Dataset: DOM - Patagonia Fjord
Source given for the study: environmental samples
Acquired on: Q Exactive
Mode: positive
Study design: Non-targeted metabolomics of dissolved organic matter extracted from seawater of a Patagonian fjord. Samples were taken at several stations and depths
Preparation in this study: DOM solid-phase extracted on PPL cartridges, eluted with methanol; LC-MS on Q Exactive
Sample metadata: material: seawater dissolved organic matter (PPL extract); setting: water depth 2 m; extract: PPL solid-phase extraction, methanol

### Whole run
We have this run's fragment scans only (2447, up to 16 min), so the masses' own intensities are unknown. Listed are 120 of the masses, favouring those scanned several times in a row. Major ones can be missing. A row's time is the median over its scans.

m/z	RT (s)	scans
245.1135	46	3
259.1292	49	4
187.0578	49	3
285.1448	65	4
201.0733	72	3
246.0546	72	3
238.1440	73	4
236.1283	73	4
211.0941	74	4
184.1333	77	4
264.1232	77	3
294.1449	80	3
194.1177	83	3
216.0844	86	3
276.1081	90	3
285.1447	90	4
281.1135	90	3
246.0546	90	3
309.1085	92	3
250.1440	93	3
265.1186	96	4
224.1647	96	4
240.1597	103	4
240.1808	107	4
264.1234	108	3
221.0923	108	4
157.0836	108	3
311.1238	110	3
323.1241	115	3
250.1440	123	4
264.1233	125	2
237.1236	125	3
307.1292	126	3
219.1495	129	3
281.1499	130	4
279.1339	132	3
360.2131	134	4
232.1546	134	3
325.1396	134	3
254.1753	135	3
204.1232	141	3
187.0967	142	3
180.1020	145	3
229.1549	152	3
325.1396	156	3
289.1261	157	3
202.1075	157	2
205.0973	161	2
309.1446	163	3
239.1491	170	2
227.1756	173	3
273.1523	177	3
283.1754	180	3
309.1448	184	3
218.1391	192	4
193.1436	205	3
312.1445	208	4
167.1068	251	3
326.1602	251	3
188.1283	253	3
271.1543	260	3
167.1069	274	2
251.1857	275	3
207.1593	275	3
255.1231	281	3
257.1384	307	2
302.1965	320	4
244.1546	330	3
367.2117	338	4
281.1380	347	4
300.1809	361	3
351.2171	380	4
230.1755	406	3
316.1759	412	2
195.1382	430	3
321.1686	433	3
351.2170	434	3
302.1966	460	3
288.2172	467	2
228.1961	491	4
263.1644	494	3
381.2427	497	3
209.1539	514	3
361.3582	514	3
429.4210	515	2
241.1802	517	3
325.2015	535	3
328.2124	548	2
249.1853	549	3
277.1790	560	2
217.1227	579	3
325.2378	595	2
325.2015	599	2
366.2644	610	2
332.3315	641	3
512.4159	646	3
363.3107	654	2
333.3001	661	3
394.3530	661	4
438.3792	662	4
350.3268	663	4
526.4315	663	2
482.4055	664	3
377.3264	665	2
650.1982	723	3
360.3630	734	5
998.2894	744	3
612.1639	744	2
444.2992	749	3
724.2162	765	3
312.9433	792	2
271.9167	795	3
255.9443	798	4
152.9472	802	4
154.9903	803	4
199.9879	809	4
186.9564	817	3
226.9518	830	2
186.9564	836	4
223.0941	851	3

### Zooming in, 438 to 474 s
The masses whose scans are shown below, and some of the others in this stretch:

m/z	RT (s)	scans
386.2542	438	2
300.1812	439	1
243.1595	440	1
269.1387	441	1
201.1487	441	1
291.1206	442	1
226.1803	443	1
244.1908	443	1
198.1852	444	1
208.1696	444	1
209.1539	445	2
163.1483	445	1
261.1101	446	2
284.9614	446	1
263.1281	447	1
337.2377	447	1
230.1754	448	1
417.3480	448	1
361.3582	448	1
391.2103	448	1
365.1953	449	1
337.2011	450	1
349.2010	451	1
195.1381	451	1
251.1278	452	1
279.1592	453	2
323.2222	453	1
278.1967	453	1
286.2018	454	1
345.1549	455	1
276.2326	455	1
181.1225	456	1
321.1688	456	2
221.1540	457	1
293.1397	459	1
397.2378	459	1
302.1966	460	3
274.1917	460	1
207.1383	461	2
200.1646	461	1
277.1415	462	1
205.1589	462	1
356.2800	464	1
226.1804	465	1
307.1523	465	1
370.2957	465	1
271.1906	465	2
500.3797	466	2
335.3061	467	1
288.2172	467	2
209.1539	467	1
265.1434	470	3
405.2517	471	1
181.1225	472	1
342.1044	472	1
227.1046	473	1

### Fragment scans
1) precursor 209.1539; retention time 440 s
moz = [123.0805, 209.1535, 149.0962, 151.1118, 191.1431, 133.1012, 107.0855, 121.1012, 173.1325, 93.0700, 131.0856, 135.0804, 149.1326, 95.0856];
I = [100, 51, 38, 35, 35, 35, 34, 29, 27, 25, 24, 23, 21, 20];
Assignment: Composition C13H21O2+; not identified further. (p = 1.00).
Peak assignments:
- 93.0700 C7H9+ loss of C6H12O2
- 95.0856 C7H11+ loss of C6H10O2
- 107.0855 C8H11+ loss of C5H10O2
- 131.0856 C10H11+
- 135.0804 C9H11O+ loss of C4H10O
- 149.0962 C10H13O+ loss of C3H8O
- 149.1326 C11H17+ loss of C2H4O2
- 151.1118 C10H15O+ loss of C3H6O
- 173.1325 C13H17+ loss of 2 H2O
- 191.1431 C13H19O+ loss of H2O
- 209.1535 precursor

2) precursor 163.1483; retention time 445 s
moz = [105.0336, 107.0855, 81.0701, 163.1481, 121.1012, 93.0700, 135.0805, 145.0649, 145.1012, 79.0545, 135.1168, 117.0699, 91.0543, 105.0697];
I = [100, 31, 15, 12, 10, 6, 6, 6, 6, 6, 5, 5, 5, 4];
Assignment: Tentative composition C12H19+. May be an in-source fragment.

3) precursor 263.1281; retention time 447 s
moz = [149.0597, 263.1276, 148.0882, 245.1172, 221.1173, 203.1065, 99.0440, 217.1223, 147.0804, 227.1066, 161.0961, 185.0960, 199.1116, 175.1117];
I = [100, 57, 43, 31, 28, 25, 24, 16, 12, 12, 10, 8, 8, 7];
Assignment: Composition C15H19O4+; not identified further. (p = 1.00).
Peak assignments:
- 99.0440 C5H7O2+ loss of C10H12O2
- 147.0804 C10H11O+ loss of C5H8O3
- 148.0882 C10H12O+•
- 149.0597 C9H9O2+ loss of C6H10O2
- 161.0961 C11H13O+ loss of C4H6O3
- 175.1117 C12H15O+ loss of C3H4O3
- 185.0960 C13H13O+ loss of C2H6O3
- 199.1116 C14H15O+ loss of CH2O2 + H2O
- 203.1065 C13H15O2+ loss of C2H4O2
- 217.1223 C14H17O2+ loss of CH2O2
- 221.1173 C13H17O3+ loss of C2H2O
- 227.1066 C15H15O2+ loss of 2 H2O
- 245.1172 C15H17O3+ loss of H2O
- 263.1276 precursor

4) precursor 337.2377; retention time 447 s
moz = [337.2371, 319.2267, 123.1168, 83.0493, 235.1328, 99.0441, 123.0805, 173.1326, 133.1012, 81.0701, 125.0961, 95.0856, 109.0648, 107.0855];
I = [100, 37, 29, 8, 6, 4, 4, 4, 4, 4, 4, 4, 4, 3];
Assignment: Composition C20H33O4+; not identified further. (p = 0.98).
Peak assignments:
- 81.0701 C6H9+
- 83.0493 C5H7O+
- 95.0856 C7H11+
- 99.0441 C5H7O2+
- 107.0855 C8H11+
- 109.0648 C7H9O+
- 123.1168 C9H15+
- 125.0961 C8H13O+
- 173.1326 C13H17+ loss of C7H16O4
- 235.1328 C14H19O3+ loss of C6H14O
- 319.2267 C20H31O3+ loss of H2O
- 337.2371 precursor

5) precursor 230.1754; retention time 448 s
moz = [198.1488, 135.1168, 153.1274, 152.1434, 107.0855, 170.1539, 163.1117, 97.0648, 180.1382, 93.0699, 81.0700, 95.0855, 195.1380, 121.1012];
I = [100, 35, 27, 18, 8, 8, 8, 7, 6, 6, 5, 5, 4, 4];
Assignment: C12H24NO3+; most likely C12H23NO3 as [M+H]+. No structure assigned. (p = 1.00).
Peak assignments:
- 81.0700 C6H9+ loss of C6H15NO3
- 93.0699 C7H9+
- 95.0855 C7H11+ loss of C5H13NO3
- 97.0648 C6H9O+ loss of C6H15NO2
- 107.0855 C8H11+
- 135.1168 C10H15+
- 152.1434 C10H18N+ loss of C2H6O3
- 153.1274 C10H17O+ loss of C2H7NO2
- 163.1117 C11H15O+
- 170.1539 C10H20NO+ loss of C2H4O2
- 180.1382 C11H18NO+
- 195.1380 C12H19O2+ loss of H2O + NH3
- 198.1488 C11H20NO2+ loss of CH4O

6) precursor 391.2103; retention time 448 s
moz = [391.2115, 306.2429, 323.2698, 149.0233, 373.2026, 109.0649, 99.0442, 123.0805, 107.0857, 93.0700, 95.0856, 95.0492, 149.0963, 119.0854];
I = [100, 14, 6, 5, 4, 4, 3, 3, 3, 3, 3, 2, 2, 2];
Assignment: Tentative composition C20H32NaO6+. This ion alone may not settle the call. (p = 0.76).
Peak assignments:
- 93.0700 C7H9+
- 95.0492 C6H7O+
- 95.0856 C7H11+
- 99.0442 C5H7O2+
- 107.0857 C8H11+
- 109.0649 C7H9O+
- 119.0854 C9H11+
- 149.0233 C8H5O3+
- 149.0963 C10H13O+
- 391.2115 precursor

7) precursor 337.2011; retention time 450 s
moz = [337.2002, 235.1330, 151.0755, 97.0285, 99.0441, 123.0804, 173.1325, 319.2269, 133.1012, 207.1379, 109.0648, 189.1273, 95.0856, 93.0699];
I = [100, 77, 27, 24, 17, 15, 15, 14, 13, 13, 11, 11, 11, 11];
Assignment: Composition C19H29O5+; not identified further. (p = 1.00).
Peak assignments:
- 93.0699 C7H9+
- 95.0856 C7H11+
- 97.0285 C5H5O2+
- 99.0441 C5H7O2+
- 109.0648 C7H9O+
- 151.0755 C9H11O2+ loss of C10H18O3
- 173.1325 C13H17+ loss of C6H12O5
- 189.1273 C13H17O+ loss of C6H12O4
- 207.1379 C13H19O2+ loss of C6H10O3
- 235.1330 C14H19O3+ loss of C5H10O2
- 337.2002 precursor

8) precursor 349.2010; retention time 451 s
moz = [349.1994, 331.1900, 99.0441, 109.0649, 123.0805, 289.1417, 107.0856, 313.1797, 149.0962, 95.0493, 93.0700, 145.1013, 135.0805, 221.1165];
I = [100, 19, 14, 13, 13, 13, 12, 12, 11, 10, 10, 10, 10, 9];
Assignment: Composition C20H29O5+; not identified further. (p = 0.99).
Peak assignments:
- 93.0700 C7H9+
- 95.0493 C6H7O+
- 99.0441 C5H7O2+
- 107.0856 C8H11+
- 109.0649 C7H9O+
- 135.0805 C9H11O+
- 145.1013 C11H13+
- 149.0962 C10H13O+
- 221.1165 C13H17O3+ loss of C7H12O2
- 313.1797 C20H25O3+ loss of 2 H2O
- 331.1900 C20H27O4+ loss of H2O
- 349.1994 precursor

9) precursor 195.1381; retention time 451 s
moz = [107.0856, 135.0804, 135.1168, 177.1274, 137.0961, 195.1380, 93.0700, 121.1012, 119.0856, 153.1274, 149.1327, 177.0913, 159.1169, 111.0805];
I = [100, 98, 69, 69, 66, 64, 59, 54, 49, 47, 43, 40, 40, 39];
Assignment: Composition C12H19O2+; not identified further. (p = 1.00).
Peak assignments:
- 93.0700 C7H9+ loss of C5H10O2
- 107.0856 C8H11+ loss of C4H8O2
- 111.0805 C7H11O+ loss of C5H8O
- 119.0856 C9H11+ loss of C3H8O2
- 135.0804 C9H11O+ loss of C3H8O
- 135.1168 C10H15+ loss of C2H4O2
- 137.0961 C9H13O+ loss of C3H6O
- 149.1327 C11H17+ loss of CH2O2
- 153.1274 C10H17O+ loss of C2H2O
- 159.1169 C12H15+ loss of 2 H2O
- 177.1274 C12H17O+ loss of H2O
- 195.1380 precursor

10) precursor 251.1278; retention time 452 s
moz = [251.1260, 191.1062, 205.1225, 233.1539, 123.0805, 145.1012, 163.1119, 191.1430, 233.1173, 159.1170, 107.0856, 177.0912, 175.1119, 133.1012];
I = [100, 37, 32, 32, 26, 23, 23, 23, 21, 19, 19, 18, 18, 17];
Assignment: Neutral losses: H2O to 233.1173, CH2O2 to 205.1225, C2H4O2 to 191.1062. Low-mass fragments fit 163.1119 C11H15O+, 159.1170 C12H15+, 145.1012 C11H13+, 107.0856 C8H11+. Formula: undetermined. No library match.

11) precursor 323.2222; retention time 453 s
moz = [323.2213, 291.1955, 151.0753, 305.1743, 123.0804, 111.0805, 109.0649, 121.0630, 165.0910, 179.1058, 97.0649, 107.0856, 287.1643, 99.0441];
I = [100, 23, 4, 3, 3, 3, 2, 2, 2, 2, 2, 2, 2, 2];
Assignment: Tentative composition C19H31O4+. (p = 0.78).
Peak assignments:
- 97.0649 C6H9O+
- 99.0441 C5H7O2+
- 107.0856 C8H11+
- 109.0649 C7H9O+
- 111.0805 C7H11O+
- 151.0753 C9H11O2+ loss of C10H20O2
- 165.0910 C10H13O2+ loss of C9H18O2
- 179.1058 C11H15O2+ loss of C8H16O2
- 291.1955 C18H27O3+ loss of CH4O
- 323.2213 precursor

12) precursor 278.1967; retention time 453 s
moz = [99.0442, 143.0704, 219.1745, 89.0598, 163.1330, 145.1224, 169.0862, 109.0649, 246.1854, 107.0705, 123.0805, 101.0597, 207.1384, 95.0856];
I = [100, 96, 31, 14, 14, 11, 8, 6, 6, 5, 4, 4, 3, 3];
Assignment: C13H28NO5+; most likely C13H24O5 as [M+NH4]+. No structure assigned. (p = 0.95).
Peak assignments:
- 89.0598 C4H9O2+ loss of C9H19NO3
- 99.0442 C5H7O2+
- 101.0597 C5H9O2+ loss of C8H19NO3
- 107.0705 C4H11O3+ loss of C9H17NO2
- 109.0649 C7H9O+
- 143.0704 C7H11O3+
- 145.1224 C8H17O2+ loss of C5H11NO3
- 163.1330 C8H19O3+ loss of C5H9NO2
Structure candidates for C13H24O5 [M+NH4]+, most likely first:
- 2-(2-butoxyethoxy)ethyl 4-oxopentanoate, CCCCOCCOCCOC(=O)CCC(C)=O (0.40)
- other (0.60)

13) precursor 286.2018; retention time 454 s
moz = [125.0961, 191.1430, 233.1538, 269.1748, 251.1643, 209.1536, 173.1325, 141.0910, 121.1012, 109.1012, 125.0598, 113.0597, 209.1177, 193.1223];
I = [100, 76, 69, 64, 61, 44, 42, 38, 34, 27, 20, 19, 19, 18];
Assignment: C15H28NO4+; most likely C15H24O4 as [M+NH4]+. No structure assigned. (p = 0.99).
Peak assignments:
- 109.1012 C8H13+ loss of C7H15NO4
- 113.0597 C6H9O2+ loss of C9H19NO2
- 125.0598 C7H9O2+ loss of C8H19NO2
- 125.0961 C8H13O+ loss of C7H15NO3
- 141.0910 C8H13O2+ loss of C7H15NO2
- 173.1325 C13H17+
- 191.1430 C13H19O+
- 193.1223 C12H17O2+
- 209.1177 C12H17O3+
- 209.1536 C13H21O2+ loss of C2H7NO2
- 233.1538 C15H21O2+ loss of 2 H2O + NH3
- 251.1643 C15H23O3+ loss of H2O + NH3
- 269.1748 C15H25O4+ loss of NH3

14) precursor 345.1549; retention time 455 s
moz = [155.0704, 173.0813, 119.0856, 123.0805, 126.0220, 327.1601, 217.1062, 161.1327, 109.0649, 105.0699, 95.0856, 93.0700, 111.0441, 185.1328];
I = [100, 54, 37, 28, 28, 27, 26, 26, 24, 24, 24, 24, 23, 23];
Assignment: Composition C16H25O8+; not identified further. (p = 0.90).
Peak assignments:
- 93.0700 C7H9+
- 95.0856 C7H11+
- 105.0699 C8H9+
- 109.0649 C7H9O+
- 111.0441 C6H7O2+
- 119.0856 C9H11+
- 155.0704 C8H11O3+ loss of C8H14O5
- 161.1327 C12H17+ loss of C4H8O8
- 173.0813 C8H13O4+ loss of C8H12O4
- 185.1328 C14H17+
- 217.1062 C10H17O5+ loss of C6H8O3

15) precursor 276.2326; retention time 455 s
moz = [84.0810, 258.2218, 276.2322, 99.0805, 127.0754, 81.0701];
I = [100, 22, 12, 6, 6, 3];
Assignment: Composition C18H30NO+; not identified further. (p = 0.99).
Peak assignments:
- 84.0810 C5H10N+ loss of C13H20O
- 99.0805 C6H11O+ loss of C12H19N
- 258.2218 C18H28N+ loss of H2O
- 276.2322 precursor

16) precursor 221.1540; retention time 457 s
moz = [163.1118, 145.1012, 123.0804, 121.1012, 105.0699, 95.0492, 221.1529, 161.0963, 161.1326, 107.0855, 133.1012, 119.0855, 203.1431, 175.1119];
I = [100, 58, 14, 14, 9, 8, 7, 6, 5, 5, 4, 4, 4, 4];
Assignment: Composition C14H21O2+; not identified further. (p = 1.00).
Peak assignments:
- 95.0492 C6H7O+ loss of C8H14O
- 105.0699 C8H9+ loss of C6H12O2
- 107.0855 C8H11+ loss of C6H10O2
- 119.0855 C9H11+ loss of C5H10O2
- 145.1012 C11H13+ loss of C3H8O2
- 161.0963 C11H13O+ loss of C3H8O
- 161.1326 C12H17+ loss of C2H4O2
- 163.1118 C11H15O+ loss of C3H6O
- 203.1431 C14H19O+ loss of H2O
- 221.1529 precursor

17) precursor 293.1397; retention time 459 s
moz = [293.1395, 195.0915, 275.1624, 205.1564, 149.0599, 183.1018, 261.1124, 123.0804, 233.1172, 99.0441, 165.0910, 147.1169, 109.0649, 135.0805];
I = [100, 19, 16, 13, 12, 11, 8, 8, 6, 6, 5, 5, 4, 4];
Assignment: Neutral losses: CH4O to 261.1124, C2H4O2 to 233.1172. Low-mass fragments fit 165.0910 C10H13O2+, 147.1169 C11H15+, 135.0805 C9H11O+, 109.0649 C7H9O+, 99.0441 C5H7O2+. Formula: undetermined. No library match.

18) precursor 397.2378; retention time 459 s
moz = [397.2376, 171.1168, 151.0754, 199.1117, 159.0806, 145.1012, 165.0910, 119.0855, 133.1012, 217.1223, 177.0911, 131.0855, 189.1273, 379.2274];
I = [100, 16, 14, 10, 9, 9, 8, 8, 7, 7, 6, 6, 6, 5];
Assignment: Composition C25H33O4+; not identified further. (p = 1.00). Class: Prenol lipids.
Peak assignments:
- 119.0855 C9H11+
- 131.0855 C10H11+
- 145.1012 C11H13+
- 151.0754 C9H11O2+
- 159.0806 C11H11O+
- 165.0910 C10H13O2+
- 171.1168 C13H15+
- 177.0911 C11H13O2+
- 189.1273 C13H17O+
- 199.1117 C14H15O+ loss of C11H18O3
- 217.1223 C14H17O2+ loss of C11H16O2
- 379.2274 C25H31O3+ loss of H2O
- 397.2376 precursor

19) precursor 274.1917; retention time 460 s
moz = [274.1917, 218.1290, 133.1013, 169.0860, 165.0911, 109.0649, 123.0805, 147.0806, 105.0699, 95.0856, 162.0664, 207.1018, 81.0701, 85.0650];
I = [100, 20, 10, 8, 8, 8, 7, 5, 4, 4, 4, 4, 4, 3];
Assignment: Neutral losses: C4H8 to 218.1290. Low-mass fragments fit 109.0649 C7H9O+, 105.0699 C8H9+, 95.0856 C7H11+, 85.0650 C5H9O+, 81.0701 C6H9+. Formula: undetermined. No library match.

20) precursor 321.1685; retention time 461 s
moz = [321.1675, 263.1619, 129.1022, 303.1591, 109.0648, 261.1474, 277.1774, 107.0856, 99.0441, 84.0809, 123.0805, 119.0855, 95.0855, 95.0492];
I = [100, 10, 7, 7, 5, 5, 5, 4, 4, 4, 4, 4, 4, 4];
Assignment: Neutral losses: CO2 to 277.1774, C2H4O2 to 261.1474. Low-mass fragments fit 129.1022 C6H13N2O+, 119.0855 C9H11+, 109.0648 C7H9O+, 107.0856 C8H11+, 99.0441 C5H7O2+, 95.0855 C7H11+, 95.0492 C6H7O+, 84.0809 C5H10N+. Commonly read as 84.0809 (lysine or pipecolate immonium), though other structures fit. Formula: undetermined. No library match.

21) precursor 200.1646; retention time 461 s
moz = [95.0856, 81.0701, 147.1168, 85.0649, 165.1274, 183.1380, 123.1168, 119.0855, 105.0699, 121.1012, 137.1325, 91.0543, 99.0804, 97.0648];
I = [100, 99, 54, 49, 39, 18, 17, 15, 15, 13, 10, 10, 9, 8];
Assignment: Composition C11H22NO2+; not identified further. (p = 0.96).
Peak assignments:
- 81.0701 C6H9+ loss of C5H13NO2
- 85.0649 C5H9O+ loss of C6H13NO
- 91.0543 C7H7+
- 95.0856 C7H11+ loss of C4H11NO2
- 97.0648 C6H9O+ loss of C5H13NO
- 99.0804 C6H11O+ loss of C5H11NO
- 105.0699 C8H9+
- 119.0855 C9H11+
- 123.1168 C9H15+ loss of C2H7NO2
- 137.1325 C10H17+ loss of CH5NO2
- 147.1168 C11H15+ loss of 2 H2O + NH3
- 165.1274 C11H17O+ loss of H2O + NH3
- 183.1380 C11H19O2+ loss of NH3

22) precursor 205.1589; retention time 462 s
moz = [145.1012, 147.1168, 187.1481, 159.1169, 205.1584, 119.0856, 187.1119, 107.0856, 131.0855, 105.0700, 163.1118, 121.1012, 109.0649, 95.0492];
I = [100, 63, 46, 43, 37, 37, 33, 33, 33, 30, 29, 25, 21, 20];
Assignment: Composition C14H21O+; not identified further. (p = 1.00).
Peak assignments:
- 95.0492 C6H7O+ loss of C8H14
- 105.0700 C8H9+ loss of C6H12O
- 107.0856 C8H11+ loss of C6H10O
- 109.0649 C7H9O+ loss of C7H12
- 119.0856 C9H11+ loss of C5H10O
- 131.0855 C10H11+ loss of C4H10O
- 145.1012 C11H13+ loss of C3H8O
- 147.1168 C11H15+ loss of C3H6O
- 159.1169 C12H15+ loss of C2H6O
- 163.1118 C11H15O+ loss of C3H6
- 187.1481 C14H19+ loss of H2O
- 205.1584 precursor

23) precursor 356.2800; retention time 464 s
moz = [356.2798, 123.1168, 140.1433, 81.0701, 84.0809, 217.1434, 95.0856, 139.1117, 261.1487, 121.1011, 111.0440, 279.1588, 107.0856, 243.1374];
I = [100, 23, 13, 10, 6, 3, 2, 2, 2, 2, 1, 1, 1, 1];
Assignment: C20H38NO4+; most likely C20H37NO4 as [M+H]+. No structure assigned. (p = 0.98). Class: Fatty Acyls.
Peak assignments:
- 81.0701 C6H9+
- 84.0809 C5H10N+
- 95.0856 C7H11+
- 107.0856 C8H11+
- 111.0440 C6H7O2+
- 123.1168 C9H15+
- 139.1117 C9H15O+
- 140.1433 C9H18N+
- 217.1434 C11H21O4+ loss of C9H17N
- 356.2798 precursor
Structure candidates for C20H37NO4 [M+H]+, most likely first:
- COC(=O)CCCCCCCCC(=O)OC1CC(C)(C)NC(C)(C)C1 (in silico) (0.20)
- other (0.80)

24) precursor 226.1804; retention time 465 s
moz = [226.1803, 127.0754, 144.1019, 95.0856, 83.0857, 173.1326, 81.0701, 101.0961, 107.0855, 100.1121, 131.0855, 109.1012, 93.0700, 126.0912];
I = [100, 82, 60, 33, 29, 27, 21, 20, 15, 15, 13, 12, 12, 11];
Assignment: Composition C13H24NO2+; not identified further. (p = 1.00).
Peak assignments:
- 81.0701 C6H9+ loss of C7H15NO2
- 83.0857 C6H11+ loss of C7H13NO2
- 93.0700 C7H9+ loss of C6H15NO2
- 95.0856 C7H11+ loss of C6H13NO2
- 100.1121 C6H14N+ loss of C7H10O2
- 101.0961 C6H13O+ loss of C7H11NO
- 107.0855 C8H11+ loss of C5H13NO2
- 109.1012 C8H13+ loss of C5H11NO2
- 126.0912 C7H12NO+ loss of C6H12O
- 127.0754 C7H11O2+ loss of C6H13N
- 131.0855 C10H11+
- 144.1019 C7H14NO2+ loss of C6H10
- 173.1326 C13H17+ loss of 2 H2O + NH3
- 226.1803 precursor

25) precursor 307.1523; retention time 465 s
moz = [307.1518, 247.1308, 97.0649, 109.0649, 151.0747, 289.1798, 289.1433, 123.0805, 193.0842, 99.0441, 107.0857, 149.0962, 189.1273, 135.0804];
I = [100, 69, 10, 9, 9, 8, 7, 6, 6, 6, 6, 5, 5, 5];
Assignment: C15H24NaO5+; most likely C15H24O5 as [M+Na]+. No structure assigned. (p = 0.97).
Peak assignments:
- 97.0649 C6H9O+
- 99.0441 C5H7O2+
- 107.0857 C8H11+
- 109.0649 C7H9O+ loss of C8H15NaO4
- 135.0804 C9H11O+ loss of C6H13NaO4
- 149.0962 C10H13O+ loss of C5H11NaO4
- 151.0747 C9H11O2+ loss of C6H13NaO3
- 189.1273 C13H17O+
- 193.0842 C9H14NaO3+ loss of C6H10O2
- 247.1308 C13H20NaO3+ loss of C2H4O2
- 307.1518 precursor

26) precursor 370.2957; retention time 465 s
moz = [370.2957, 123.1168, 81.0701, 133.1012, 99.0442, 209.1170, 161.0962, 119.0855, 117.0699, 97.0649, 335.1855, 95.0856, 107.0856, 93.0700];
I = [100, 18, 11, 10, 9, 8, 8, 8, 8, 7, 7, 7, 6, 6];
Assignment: Tentative composition C21H40NO4+. (p = 0.83).
Peak assignments:
- 81.0701 C6H9+
- 93.0700 C7H9+
- 95.0856 C7H11+
- 97.0649 C6H9O+
- 99.0442 C5H7O2+
- 107.0856 C8H11+
- 117.0699 C9H9+
- 119.0855 C9H11+
- 123.1168 C9H15+
- 161.0962 C11H13O+
- 370.2957 precursor

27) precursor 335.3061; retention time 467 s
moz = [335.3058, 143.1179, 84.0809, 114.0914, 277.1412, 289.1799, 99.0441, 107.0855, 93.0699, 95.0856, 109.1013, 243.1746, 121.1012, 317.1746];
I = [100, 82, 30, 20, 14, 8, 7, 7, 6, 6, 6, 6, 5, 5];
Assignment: C21H39N2O+; most likely C21H38N2O as [M+H]+. No structure assigned. (p = 0.75).
Peak assignments:
- 84.0809 C5H10N+
- 93.0699 C7H9+
- 95.0856 C7H11+
- 107.0855 C8H11+
- 109.1013 C8H13+
- 114.0914 C6H12NO+
- 143.1179 C7H15N2O+ loss of C14H24
- 335.3058 precursor
Structure candidates for C21H38N2O [M+H]+, most likely first:
- CC(=O)NCCCCNCC=C(C)CCC=C(C)CCC=C(C)C (in silico) (0.12)
- other (0.88)

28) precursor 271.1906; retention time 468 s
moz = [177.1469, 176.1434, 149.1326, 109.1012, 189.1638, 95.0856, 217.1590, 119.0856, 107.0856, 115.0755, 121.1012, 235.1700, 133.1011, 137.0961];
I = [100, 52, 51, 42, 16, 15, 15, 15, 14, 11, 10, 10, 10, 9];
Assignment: C15H27O4+; most likely C15H26O4 as [M+H]+. No structure assigned. (p = 0.87).
Peak assignments:
- 95.0856 C7H11+ loss of C8H16O4
- 107.0856 C8H11+ loss of C7H16O4
- 109.1012 C8H13+ loss of C7H14O4
- 115.0755 C6H11O2+ loss of C9H16O2
- 119.0856 C9H11+
- 137.0961 C9H13O+ loss of C6H14O3
- 149.1326 C11H17+ loss of C4H10O4
- 189.1638 C14H21+
- 217.1590 C15H21O+ loss of 3 H2O
- 235.1700 C15H23O2+ loss of 2 H2O

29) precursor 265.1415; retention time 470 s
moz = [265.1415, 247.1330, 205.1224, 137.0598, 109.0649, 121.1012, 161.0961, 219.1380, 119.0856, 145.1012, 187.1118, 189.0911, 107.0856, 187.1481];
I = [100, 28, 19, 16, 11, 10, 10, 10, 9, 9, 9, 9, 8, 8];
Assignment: Composition C13H22NaO4+; not identified further. This ion alone may not settle the call. (p = 0.98).
Peak assignments:
- 107.0856 C8H11+ loss of C5H11NaO4
- 109.0649 C7H9O+ loss of C6H13NaO3
- 119.0856 C9H11+
- 137.0598 C8H9O2+
- 145.1012 C11H13+
- 161.0961 C11H13O+
- 187.1118 C13H15O+
- 205.1224 C13H17O2+
- 265.1415 precursor

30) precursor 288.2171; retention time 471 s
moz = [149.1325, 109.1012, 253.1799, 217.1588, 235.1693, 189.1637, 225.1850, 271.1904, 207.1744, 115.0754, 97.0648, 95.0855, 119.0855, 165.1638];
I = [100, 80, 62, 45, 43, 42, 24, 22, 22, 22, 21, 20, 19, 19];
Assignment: Comes out with scan 28, and together they fit one molecule, C15H26O4, as [M+H]+ there and [M+NH4]+ here. So this ion is probably C15H30NO4+.
Peak assignments:
- 95.0855 C7H11+ loss of C8H19NO4
- 97.0648 C6H9O+ loss of C9H21NO3
- 109.1012 C8H13+ loss of C7H17NO4
- 115.0754 C6H11O2+ loss of C9H19NO2
- 119.0855 C9H11+
- 149.1325 C11H17+
- 165.1638 C12H21+ loss of C3H9NO4
- 189.1637 C14H21+
- 207.1744 C14H23O+
- 217.1588 C15H21O+
- 225.1850 C14H25O2+ loss of CH5NO2
- 235.1693 C15H23O2+ loss of 2 H2O + NH3
- 253.1799 C15H25O3+ loss of H2O + NH3
- 271.1904 C15H27O4+ loss of NH3

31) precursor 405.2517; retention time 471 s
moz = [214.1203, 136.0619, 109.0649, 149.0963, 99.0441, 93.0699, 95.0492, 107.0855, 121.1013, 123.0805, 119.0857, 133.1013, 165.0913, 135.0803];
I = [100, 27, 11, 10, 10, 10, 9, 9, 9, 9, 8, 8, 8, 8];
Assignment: Composition C24H34N2NaO2+; not identified further. (p = 0.96).
Peak assignments:
- 93.0699 C7H9+
- 95.0492 C6H7O+
- 99.0441 C5H7O2+
- 107.0855 C8H11+
- 109.0649 C7H9O+
- 119.0857 C9H11+
- 135.0803 C9H11O+
- 149.0963 C10H13O+
- 165.0913 C10H13O2+
- 214.1203 C12H17NNaO+ loss of C12H17NO

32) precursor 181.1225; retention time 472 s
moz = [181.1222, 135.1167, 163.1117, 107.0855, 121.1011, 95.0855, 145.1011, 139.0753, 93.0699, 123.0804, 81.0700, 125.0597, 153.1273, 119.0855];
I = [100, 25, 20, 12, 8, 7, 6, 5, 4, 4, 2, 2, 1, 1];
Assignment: C11H16O2, seen as [M+H]+. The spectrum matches Dihydroactinidiolide, CC1(C)CCCC2(C)OC(=O)C=C12 (MSI level 2).
Peak assignments:
- 81.0700 C6H9+ loss of C5H8O2
- 93.0699 C7H9+ loss of C4H8O2
- 95.0855 C7H11+ loss of C4H6O2
- 107.0855 C8H11+ loss of C3H6O2
- 119.0855 C9H11+ loss of C2H6O2
- 125.0597 C7H9O2+ loss of C4H8
- 135.1167 C10H15+ loss of CH2O2
- 139.0753 C8H11O2+ loss of C3H6
- 145.1011 C11H13+ loss of 2 H2O
- 153.1273 C10H17O+ loss of CO
- 163.1117 C11H15O+ loss of H2O
- 181.1222 precursor

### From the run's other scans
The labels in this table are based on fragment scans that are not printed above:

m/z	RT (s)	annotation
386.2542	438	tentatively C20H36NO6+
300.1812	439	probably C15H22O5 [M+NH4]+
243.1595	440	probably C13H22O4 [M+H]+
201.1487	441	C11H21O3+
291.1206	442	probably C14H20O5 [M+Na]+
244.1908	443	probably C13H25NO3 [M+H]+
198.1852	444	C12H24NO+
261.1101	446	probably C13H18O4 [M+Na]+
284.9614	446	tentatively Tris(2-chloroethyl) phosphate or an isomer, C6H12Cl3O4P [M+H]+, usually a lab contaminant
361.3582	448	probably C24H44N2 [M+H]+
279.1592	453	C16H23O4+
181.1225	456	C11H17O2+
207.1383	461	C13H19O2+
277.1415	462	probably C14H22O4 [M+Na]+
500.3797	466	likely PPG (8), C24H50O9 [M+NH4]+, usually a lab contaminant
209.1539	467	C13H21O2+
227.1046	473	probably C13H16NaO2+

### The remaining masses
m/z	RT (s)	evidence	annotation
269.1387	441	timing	probably [M+H]+ of the molecule that gives 291.1206 (C14H20O5)
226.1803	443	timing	probably [M+H-H2O]+ of the molecule that gives 244.1908 (C13H25NO3)
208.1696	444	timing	probably [M+H-2H2O]+ of the molecule that gives 244.1908 (C13H25NO3)
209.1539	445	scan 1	C13H21O2+
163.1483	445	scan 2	tentatively C12H19+
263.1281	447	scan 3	C15H19O4+
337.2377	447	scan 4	C20H33O4+
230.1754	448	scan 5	probably C12H23NO3 [M+H]+
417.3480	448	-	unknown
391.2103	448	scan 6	tentatively C20H32NaO6+
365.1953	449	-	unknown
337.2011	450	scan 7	C19H29O5+
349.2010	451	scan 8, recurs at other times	C20H29O5+ (perhaps background, or a peak's tail)
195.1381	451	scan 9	C12H19O2+
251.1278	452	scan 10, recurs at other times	unknown (perhaps background, or a peak's tail)
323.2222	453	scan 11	tentatively C19H31O4+
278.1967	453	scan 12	probably C13H24O5 [M+NH4]+
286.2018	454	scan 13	probably C15H24O4 [M+NH4]+
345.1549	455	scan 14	C16H25O8+
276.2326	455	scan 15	C18H30NO+
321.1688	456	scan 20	unknown
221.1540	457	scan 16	C14H21O2+
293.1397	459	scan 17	unknown
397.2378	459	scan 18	C25H33O4+
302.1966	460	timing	probably [M+NH4]+ of the molecule that gives 307.1523 (C15H24O5)
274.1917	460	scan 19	unknown
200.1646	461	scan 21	C11H22NO2+
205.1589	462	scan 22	C14H21O+
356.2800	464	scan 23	probably C20H37NO4 [M+H]+
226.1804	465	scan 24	C13H24NO2+
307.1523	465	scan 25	probably C15H24O5 [M+Na]+
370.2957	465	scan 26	tentatively C21H40NO4+
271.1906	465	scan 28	probably C15H26O4 [M+H]+
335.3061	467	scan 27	probably C21H38N2O [M+H]+
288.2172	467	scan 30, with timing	probably [M+NH4]+ of the molecule that gives 271.1906 (C15H26O4)
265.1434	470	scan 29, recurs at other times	probably C13H22NaO4+ (perhaps background, or a peak's tail)
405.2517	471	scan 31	C24H34N2NaO2+
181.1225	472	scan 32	putatively Dihydroactinidiolide, C11H16O2 [M+H]+
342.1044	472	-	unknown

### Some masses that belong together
- At 442 s, 2 masses probably come from one molecule, C14H20O5: 291.1206 [M+Na]+ and 269.1387 [M+H]+.
- At 443 s, 3 masses probably come from one molecule, C13H25NO3: 244.1908 [M+H]+, 226.1803 [M+H-H2O]+ and 208.1696 [M+H-2H2O]+.
- At 465 s, 2 masses probably come from one molecule, C15H24O5: 307.1523 [M+Na]+ and 302.1966 [M+NH4]+.
- At 465 s, 2 masses probably come from one molecule, C15H26O4: 271.1906 [M+H]+ and 288.2172 [M+NH4]+.